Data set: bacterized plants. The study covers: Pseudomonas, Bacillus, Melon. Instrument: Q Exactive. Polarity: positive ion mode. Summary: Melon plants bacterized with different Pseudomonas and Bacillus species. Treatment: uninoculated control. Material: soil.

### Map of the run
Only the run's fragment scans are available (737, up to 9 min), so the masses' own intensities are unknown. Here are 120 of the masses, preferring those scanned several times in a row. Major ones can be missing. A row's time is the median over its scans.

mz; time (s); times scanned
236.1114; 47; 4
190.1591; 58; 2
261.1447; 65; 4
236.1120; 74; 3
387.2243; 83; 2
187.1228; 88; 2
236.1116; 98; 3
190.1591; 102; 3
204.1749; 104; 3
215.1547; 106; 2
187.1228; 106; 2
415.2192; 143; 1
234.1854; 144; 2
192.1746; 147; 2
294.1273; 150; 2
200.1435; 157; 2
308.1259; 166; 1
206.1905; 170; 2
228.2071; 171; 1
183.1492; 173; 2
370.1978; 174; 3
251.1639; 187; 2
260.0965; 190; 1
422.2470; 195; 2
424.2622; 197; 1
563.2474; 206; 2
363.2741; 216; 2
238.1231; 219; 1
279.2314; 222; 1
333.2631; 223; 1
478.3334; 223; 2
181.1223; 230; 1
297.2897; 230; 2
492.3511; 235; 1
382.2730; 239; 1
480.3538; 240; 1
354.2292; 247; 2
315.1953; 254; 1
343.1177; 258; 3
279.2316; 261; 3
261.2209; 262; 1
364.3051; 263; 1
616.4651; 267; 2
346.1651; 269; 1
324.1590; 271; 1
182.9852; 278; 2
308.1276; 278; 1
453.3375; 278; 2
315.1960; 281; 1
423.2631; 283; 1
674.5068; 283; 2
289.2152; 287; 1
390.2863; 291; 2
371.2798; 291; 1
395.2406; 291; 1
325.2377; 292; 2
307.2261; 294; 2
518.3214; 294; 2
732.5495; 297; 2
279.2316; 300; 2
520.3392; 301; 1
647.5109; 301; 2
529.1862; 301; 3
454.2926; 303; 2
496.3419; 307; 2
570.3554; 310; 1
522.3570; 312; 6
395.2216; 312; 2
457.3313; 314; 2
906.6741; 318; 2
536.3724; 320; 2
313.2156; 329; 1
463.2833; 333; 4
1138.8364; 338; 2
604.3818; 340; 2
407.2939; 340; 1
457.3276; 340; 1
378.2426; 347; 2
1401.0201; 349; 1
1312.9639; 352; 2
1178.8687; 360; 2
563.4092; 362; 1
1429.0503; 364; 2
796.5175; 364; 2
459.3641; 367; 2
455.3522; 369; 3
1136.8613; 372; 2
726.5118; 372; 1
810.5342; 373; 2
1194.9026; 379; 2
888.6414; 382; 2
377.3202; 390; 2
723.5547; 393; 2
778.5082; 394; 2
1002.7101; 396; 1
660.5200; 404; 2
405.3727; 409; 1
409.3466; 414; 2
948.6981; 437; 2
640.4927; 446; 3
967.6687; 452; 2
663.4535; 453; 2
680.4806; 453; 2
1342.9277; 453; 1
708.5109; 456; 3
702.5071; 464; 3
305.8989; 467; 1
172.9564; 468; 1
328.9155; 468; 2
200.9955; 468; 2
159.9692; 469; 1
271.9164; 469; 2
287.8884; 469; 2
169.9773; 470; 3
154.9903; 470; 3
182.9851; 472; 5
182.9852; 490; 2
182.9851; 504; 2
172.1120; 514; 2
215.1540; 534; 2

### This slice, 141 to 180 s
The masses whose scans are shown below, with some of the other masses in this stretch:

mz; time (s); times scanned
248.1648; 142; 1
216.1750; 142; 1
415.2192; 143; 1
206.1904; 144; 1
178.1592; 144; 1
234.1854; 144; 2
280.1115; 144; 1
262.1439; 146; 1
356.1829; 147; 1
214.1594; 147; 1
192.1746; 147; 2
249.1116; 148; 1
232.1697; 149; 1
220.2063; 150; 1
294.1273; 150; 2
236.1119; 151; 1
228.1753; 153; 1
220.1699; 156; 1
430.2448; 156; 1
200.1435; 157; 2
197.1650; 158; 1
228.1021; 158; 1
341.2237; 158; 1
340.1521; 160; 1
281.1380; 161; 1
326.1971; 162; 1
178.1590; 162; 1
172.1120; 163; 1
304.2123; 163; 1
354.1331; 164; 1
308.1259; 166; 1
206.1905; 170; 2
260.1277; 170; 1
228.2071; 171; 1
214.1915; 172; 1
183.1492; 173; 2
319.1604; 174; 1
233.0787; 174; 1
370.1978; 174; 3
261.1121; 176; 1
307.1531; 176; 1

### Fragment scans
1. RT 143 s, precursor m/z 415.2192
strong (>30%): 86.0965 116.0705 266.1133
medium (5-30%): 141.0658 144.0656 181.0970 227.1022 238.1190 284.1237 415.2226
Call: Best ion formula, uncertain: C18H31N4O7+.
Peak assignments: 86.0965: C5H12N+; 116.0705: C5H10NO2+; 141.0658: C6H9N2O2+; 144.0656: C6H10NO3+; 181.0970: C9H13N2O2+; 227.1022: C10H15N2O4+; 238.1190: C11H16N3O3+; 266.1133: C12H16N3O4+; 284.1237: C12H18N3O5+; 415.2226: C18H31N4O7+ precursor

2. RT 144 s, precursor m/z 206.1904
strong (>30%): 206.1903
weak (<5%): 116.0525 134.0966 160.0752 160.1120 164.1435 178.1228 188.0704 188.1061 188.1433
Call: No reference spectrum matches. No formula scored well. Losses from the precursor: C3H6 to 164.1435. Small ions: 164.1435 C11H18N+, 134.0966 C9H12N+.

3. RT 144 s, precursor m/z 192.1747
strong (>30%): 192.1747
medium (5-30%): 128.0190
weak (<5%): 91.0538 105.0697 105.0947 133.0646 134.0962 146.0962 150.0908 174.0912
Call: Best ion formula, uncertain: C13H22N+. This spectrum alone may not be enough to confirm it.

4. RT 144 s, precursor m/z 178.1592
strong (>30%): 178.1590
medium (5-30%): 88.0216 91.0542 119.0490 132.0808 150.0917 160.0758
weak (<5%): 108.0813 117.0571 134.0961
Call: Best ion formula, uncertain: C12H20N+. This spectrum alone may not be enough to confirm it.

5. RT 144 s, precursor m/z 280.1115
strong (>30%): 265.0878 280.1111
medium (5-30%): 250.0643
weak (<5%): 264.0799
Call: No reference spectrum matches. Formula candidates: C13H18N3O2S+, score 0.61; C21H14N+, score 0.39. Top candidate: [M+H]+ of C13H17N3O2S.

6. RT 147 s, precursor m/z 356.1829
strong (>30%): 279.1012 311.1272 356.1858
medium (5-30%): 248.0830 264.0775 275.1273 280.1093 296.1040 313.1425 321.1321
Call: C21H26NO4+; most likely C21H26NO4 as [M]+. No structure assigned. Likely class: Aporphines.
Peak assignments: 275.1273: C16H19O4+; 279.1012: C18H15O3+; 280.1093: C18H16O3+•; 296.1040: C18H16O4+•; 311.1272: C19H19O4+; 313.1425: C19H21O4+; 356.1858: C21H26NO4+ precursor
Possible structures for C21H26NO4 [M]+ (probability): Xanthoplanine, COc1cc2c(cc1O)CC1c3c(cc(OC)c(OC)c3-2)CC[N+]1(C)C 21%; Menisperine, COc1ccc2c(c1O)-c1c(OC)c(OC)cc3c1C(C2)[N+](C)(C)CC3 9%; N-Methylcorydine, COc1cc2c3c(c1O)-c1c(ccc(OC)c1OC)CC3[N+](C)(C)CC2 9%; COc1cc2c(cc1OC)-c1c(O)c(OC)cc3c1C(C2)[N+](C)(C)CC3 5%; COc1cc2c(cc1O)-c1c(OC)c(OC)cc3c1C(C2)[N+](C)(C)CC3 3%; something else 53%

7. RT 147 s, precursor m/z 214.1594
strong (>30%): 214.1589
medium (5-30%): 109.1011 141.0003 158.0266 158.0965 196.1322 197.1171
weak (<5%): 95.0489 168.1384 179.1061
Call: Best ion formula, uncertain: C15H20N+. Another ion of the same compound would help confirm this.

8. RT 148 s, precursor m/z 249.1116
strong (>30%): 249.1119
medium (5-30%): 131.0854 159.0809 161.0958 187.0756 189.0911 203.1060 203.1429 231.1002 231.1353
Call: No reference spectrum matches. No formula scored well. Losses from the precursor: H2O to 231.1002, CH2O2 to 203.1060, C2H4O2 to 189.0911. Small ions: 131.0854 C10H11+.

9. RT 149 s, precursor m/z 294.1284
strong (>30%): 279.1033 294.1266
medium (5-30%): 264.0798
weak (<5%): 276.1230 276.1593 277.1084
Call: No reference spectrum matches. Formula candidates: C22H16N+, score 0.83.

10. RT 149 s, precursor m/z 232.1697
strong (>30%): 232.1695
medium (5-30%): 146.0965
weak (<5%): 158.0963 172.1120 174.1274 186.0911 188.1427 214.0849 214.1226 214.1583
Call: Composition C15H22NO+; not identified further.
Peak assignments: 146.0965: C10H12N+; 158.0963: C11H12N+; 172.1120: C12H14N+; 174.1274: C12H16N+; 188.1427: C13H18N+; 214.1583: C15H20N+; 232.1695: C15H22NO+ precursor

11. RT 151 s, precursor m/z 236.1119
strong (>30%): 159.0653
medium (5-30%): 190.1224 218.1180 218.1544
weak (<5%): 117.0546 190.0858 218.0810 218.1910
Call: [M+NH4]+ of C9H14O6, probably triacetin, CC(=O)OCC(COC(C)=O)OC(C)=O.
Peak assignments: 159.0653: C7H11O4+
Possible structures for C9H14O6 [M+NH4]+ (probability): triacetin, CC(=O)OCC(COC(C)=O)OC(C)=O 82%; 1,1-diacetyloxypropan-2-yl acetate, CC(=O)OC(C)C(OC(C)=O)OC(C)=O 4%; something else 14%

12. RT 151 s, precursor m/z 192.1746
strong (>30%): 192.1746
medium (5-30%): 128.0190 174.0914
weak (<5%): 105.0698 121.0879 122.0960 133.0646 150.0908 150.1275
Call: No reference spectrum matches. No formula scored well. Losses from the precursor: C3H6 to 150.1275. Small ions: 150.1275 C10H16N+, 122.0960 C8H12N+, 105.0698 C8H9+.

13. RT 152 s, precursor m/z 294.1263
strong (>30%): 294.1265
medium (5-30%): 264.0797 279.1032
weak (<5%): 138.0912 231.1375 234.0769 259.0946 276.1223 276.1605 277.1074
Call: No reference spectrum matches. Formula candidates: C14H20N3O2S+, score 0.48.

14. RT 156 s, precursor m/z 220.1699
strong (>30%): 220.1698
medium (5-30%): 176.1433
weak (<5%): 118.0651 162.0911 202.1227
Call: C14H22NO+; most likely C14H21NO as [M+H]+. No structure assigned.
Peak assignments: 118.0651: C8H8N+; 162.0911: C10H12NO+; 176.1433: C12H18N+; 220.1698: C14H22NO+ precursor

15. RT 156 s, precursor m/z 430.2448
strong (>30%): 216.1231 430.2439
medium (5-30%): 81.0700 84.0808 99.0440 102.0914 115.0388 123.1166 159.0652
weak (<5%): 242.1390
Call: [M+H]+ of C21H35NO8, probably COC(=O)CCC(=O)OCCN1C(C)(C)CC(OC(=O)CCC(=O)OC)CC1(C)C. Likely class: Carboxylic acids and derivatives.
Peak assignments: 81.0700: C6H9+; 84.0808: C5H10N+ tetrahydropyridinium (piperidine type); 99.0440: C5H7O2+; 102.0914: C5H12NO+; 115.0388: C5H7O3+ (piece *C(=O)CCC(=O)OC); 123.1166: C9H15+; 159.0652: C7H11O4+ (piece *CCOC(=O)CCC(=O)OC); 216.1231: C10H18NO4+; 242.1390: C12H20NO4+; 430.2439: C21H36NO8+ precursor
Possible structures for C21H35NO8 [M+H]+ (probability): COC(=O)CCC(=O)OCCN1C(C)(C)CC(OC(=O)CCC(=O)OC)CC1(C)C 78%; something else 22%

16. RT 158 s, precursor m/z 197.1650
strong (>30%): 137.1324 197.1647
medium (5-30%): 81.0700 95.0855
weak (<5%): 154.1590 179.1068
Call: C11H21N2O+; most likely C11H20N2O as [M+H]+. No structure assigned.
Peak assignments: 81.0700: C6H9+; 95.0855: C7H11+; 137.1324: C10H17+; 197.1647: C11H21N2O+ precursor
Possible structures for C11H20N2O [M+H]+ (probability): (1,7,7-trimethyl-2-bicyclo[2.2.1]heptanyl)urea, CC1(C)C2CCC1(C)C(NC(N)=O)C2 17%; (1,3,3-trimethyl-2-bicyclo[2.2.1]heptanyl)urea, CC12CCC(C1)C(C)(C)C2NC(N)=O 16%; (5-isocyanato-1,3,3-trimethylcyclohexyl)methanamine, CC1(C)CC(N=C=O)CC(C)(CN)C1 3%; something else 64%

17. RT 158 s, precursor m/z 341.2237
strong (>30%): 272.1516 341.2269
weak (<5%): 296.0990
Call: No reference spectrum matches. Formula candidates: C21H29N2O2+, score 0.22.

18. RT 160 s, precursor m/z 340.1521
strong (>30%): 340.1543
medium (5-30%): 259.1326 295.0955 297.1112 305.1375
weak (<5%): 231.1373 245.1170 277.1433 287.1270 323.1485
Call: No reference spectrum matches. Formula candidates: C13H27NO7P+, score 0.24. Losses from the precursor: C2H7N to 295.0955.

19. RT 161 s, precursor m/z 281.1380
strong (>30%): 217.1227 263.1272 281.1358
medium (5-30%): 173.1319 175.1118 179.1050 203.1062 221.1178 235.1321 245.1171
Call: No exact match. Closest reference: 14-Hydroxy-Parthenolide, C=C1C(=O)OC2C1CCC(CO)=CCCC1(C)OC21 ([M+H]+ 265.1434), shifted by +15.9949 (+O). (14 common, 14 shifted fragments) Ion C15H21O5+, neutral C15H20O5. The link is tentative.
Peak assignments: 173.1319: C13H17+; 175.1118: C12H15O+; 203.1062: C13H15O2+; 217.1227: C14H17O2+; 221.1178: C13H17O3+; 235.1321: C14H19O3+; 245.1171: C15H17O3+; 263.1272: C15H19O4+; 281.1358: C15H21O5+ precursor

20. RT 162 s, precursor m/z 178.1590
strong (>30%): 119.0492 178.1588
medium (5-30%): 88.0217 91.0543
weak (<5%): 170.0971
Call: Best ion formula, uncertain: C12H20N+.

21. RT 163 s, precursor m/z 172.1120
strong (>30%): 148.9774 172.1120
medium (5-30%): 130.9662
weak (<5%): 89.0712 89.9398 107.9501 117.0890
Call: Reads as inorganic or metal-containing ion.

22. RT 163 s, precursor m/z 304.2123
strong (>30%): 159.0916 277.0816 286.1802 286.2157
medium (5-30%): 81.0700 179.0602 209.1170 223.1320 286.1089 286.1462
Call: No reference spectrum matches. No formula scored well. Small ions: 159.0916 C10H11N2+, 81.0700 C6H9+. Commonly read as 159.0916 (tryptophan immonium), though other structures fit.

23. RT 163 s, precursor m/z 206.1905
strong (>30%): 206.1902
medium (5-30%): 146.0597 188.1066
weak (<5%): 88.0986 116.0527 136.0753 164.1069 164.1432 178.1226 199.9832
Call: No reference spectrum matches. No formula scored well. Losses from the precursor: C3H6 to 164.1432. Small ions: 164.1432 C11H18N+.

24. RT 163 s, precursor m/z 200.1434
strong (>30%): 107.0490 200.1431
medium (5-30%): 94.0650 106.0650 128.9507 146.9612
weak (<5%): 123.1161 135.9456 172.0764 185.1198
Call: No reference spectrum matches. No formula scored well. Small ions: 106.0650 C7H8N+, 94.0650 C6H8N+.

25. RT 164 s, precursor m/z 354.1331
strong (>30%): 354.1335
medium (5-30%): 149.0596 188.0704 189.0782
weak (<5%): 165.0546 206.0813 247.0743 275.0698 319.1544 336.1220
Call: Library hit: Protopine; C20H19NO5; [M+H]+; CN1CCc2cc3c(cc2C(=O)Cc2ccc4c(c2C1)OCO4)OCO3. Alternative with the same formula: 3-methyl-8,10,20,22-tetraoxa-3-azapentacyclo[15.7.0.0,.0,.0,]tetracosa-1(17),5,7(11),12,18,23-hexaen-14-one (CN1Cc2cc3c(cc2CCC(=O)c2cc4c(cc2C1)OCO4)OCO3). Belongs to Protopine alkaloids.
Peak assignments: 149.0596: C9H9O2+; 165.0546: C9H9O3+; 188.0704: C11H10NO2+; 189.0782: C11H11NO2+•; 206.0813: C11H12NO3+; 247.0743: C17H11O2+; 275.0698: C18H11O3+; 336.1220: C20H18NO4+; 354.1335: C20H20NO5+ precursor

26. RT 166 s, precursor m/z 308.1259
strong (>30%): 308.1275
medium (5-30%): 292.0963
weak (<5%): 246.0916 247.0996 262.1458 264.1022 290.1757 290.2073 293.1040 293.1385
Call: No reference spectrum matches. Formula candidates: C19H18NO3+, score 0.28.

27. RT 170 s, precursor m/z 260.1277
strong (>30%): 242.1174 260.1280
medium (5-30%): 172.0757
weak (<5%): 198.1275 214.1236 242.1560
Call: C15H18NO3+; most likely C15H17NO3 as [M+H]+. No structure assigned.
Peak assignments: 172.0757: C11H10NO+; 198.1275: C14H16N+; 214.1236: C14H16NO+; 242.1174: C15H16NO2+; 260.1280: C15H18NO3+ precursor

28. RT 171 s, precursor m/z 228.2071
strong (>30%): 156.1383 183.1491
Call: Best ion formula, uncertain: C12H26N3O+.
Peak assignments: 156.1383: C9H18NO+; 183.1491: C10H19N2O+

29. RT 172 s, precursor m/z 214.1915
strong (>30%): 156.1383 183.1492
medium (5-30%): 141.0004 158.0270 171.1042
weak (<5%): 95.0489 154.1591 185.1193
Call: Best ion formula, uncertain: C11H24N3O+.
Peak assignments: 156.1383: C9H18NO+; 183.1492: C10H19N2O+

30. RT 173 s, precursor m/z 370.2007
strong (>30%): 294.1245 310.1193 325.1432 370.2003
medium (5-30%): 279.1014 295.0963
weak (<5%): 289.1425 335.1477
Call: C22H28NO4+; most likely C22H28NO4 as [M]+. No structure assigned.
Peak assignments: 294.1245: C19H18O3+•; 310.1193: C19H18O4+•; 325.1432: C20H21O4+; 370.2003: C22H28NO4+ precursor
Possible structures (probability): COc1cc2ccc3c(CCN(C)C)cc(OC)c(OC)c3c2cc1OC as [M+H]+ 18%; N-Methylglaucine, COc1cc2c(cc1OC)-c1c(OC)c(OC)cc3c1C(C2)[N+](C)(C)CC3 as [M]+ 16%; O,O'-Dimethylmagnoflorine, COc1ccc2c(c1OC)-c1c(OC)c(OC)cc3c1C(C2)[N+](C)(C)CC3 as [M]+ 13%; something else 53%

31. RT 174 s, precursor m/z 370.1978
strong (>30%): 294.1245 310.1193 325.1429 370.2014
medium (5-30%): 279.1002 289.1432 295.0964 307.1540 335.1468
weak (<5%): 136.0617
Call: C22H28NO4+; most likely C22H28NO4 as [M]+. No structure assigned.
Peak assignments: 289.1432: C17H21O4+; 294.1245: C19H18O3+•; 310.1193: C19H18O4+•; 325.1429: C20H21O4+; 370.2014: C22H28NO4+ precursor
Possible structures (probability): COc1cc2ccc3c(CCN(C)C)cc(OC)c(OC)c3c2cc1OC as [M+H]+ 18%; N-Methylglaucine, COc1cc2c(cc1OC)-c1c(OC)c(OC)cc3c1C(C2)[N+](C)(C)CC3 as [M]+ 16%; O,O'-Dimethylmagnoflorine, COc1ccc2c(c1OC)-c1c(OC)c(OC)cc3c1C(C2)[N+](C)(C)CC3 as [M]+ 13%; something else 53%

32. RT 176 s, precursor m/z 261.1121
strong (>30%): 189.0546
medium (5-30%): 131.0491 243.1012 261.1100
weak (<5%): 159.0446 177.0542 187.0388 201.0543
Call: Composition C15H17O4+; not identified further. Likely class: Coumarins and derivatives.
Peak assignments: 131.0491: C9H7O+; 189.0546: C11H9O3+; 243.1012: C15H15O3+; 261.1100: C15H17O4+ precursor

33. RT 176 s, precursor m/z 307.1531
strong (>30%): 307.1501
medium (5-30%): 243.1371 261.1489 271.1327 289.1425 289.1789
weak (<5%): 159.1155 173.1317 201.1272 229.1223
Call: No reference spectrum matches. No formula scored well. Losses from the precursor: H2O to 289.1425, 2 H2O to 271.1327, CH2O2 to 261.1489, CH2O2 + H2O to 243.1371.

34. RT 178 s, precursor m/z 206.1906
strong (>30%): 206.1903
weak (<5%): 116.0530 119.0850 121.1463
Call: Best ion formula, uncertain: C14H24N+.

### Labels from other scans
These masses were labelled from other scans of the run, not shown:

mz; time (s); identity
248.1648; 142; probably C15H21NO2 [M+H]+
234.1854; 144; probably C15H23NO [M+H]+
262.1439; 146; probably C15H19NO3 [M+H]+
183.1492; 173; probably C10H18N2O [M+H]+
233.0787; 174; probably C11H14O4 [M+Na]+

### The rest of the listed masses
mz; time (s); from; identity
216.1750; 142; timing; probably [M+H-H2O]+ of the molecule that gives 234.1854 (C15H23NO)
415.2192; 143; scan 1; tentatively C18H31N4O7+
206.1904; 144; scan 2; unknown
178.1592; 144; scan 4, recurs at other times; tentatively C12H20N+ (perhaps background, or a peak's tail)
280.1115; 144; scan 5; unknown
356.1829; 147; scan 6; probably C21H26NO4 [M]+
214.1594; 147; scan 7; tentatively C15H20N+
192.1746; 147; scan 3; tentatively C13H22N+
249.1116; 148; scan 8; unknown
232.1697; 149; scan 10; C15H22NO+
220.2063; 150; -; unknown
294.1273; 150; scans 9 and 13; unknown
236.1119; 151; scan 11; likely triacetin, C9H14O6 [M+NH4]+
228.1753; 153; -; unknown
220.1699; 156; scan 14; probably C14H21NO [M+H]+
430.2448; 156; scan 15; likely COC(=O)CCC(=O)OCCN1C(C)(C)CC(OC(=O)CCC(=O)OC)CC1(C)C, C21H35NO8 [M+H]+, usually a lab contaminant
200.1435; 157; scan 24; unknown
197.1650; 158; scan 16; probably C11H20N2O [M+H]+
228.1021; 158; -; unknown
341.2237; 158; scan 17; unknown
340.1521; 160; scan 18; unknown
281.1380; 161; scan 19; probably C15H20O5 [M+H]+
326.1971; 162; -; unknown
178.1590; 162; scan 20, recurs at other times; tentatively C12H20N+ (perhaps background, or a peak's tail)
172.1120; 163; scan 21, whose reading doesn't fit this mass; unknown
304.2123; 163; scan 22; unknown
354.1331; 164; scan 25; putatively Protopine or an isomer, C20H19NO5 [M+H]+
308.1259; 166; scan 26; unknown
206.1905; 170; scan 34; tentatively C14H24N+
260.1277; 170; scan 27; probably C15H17NO3 [M+H]+
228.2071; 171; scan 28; tentatively C12H26N3O+
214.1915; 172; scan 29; tentatively C11H24N3O+
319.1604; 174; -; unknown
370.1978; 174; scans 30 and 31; probably C22H28NO4 [M]+
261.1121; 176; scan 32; C15H17O4+
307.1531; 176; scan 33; unknown

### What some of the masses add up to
- At 144 s, 2 masses probably come from one molecule, C15H23NO: 234.1854 [M+H]+ and 216.1750 [M+H-H2O]+.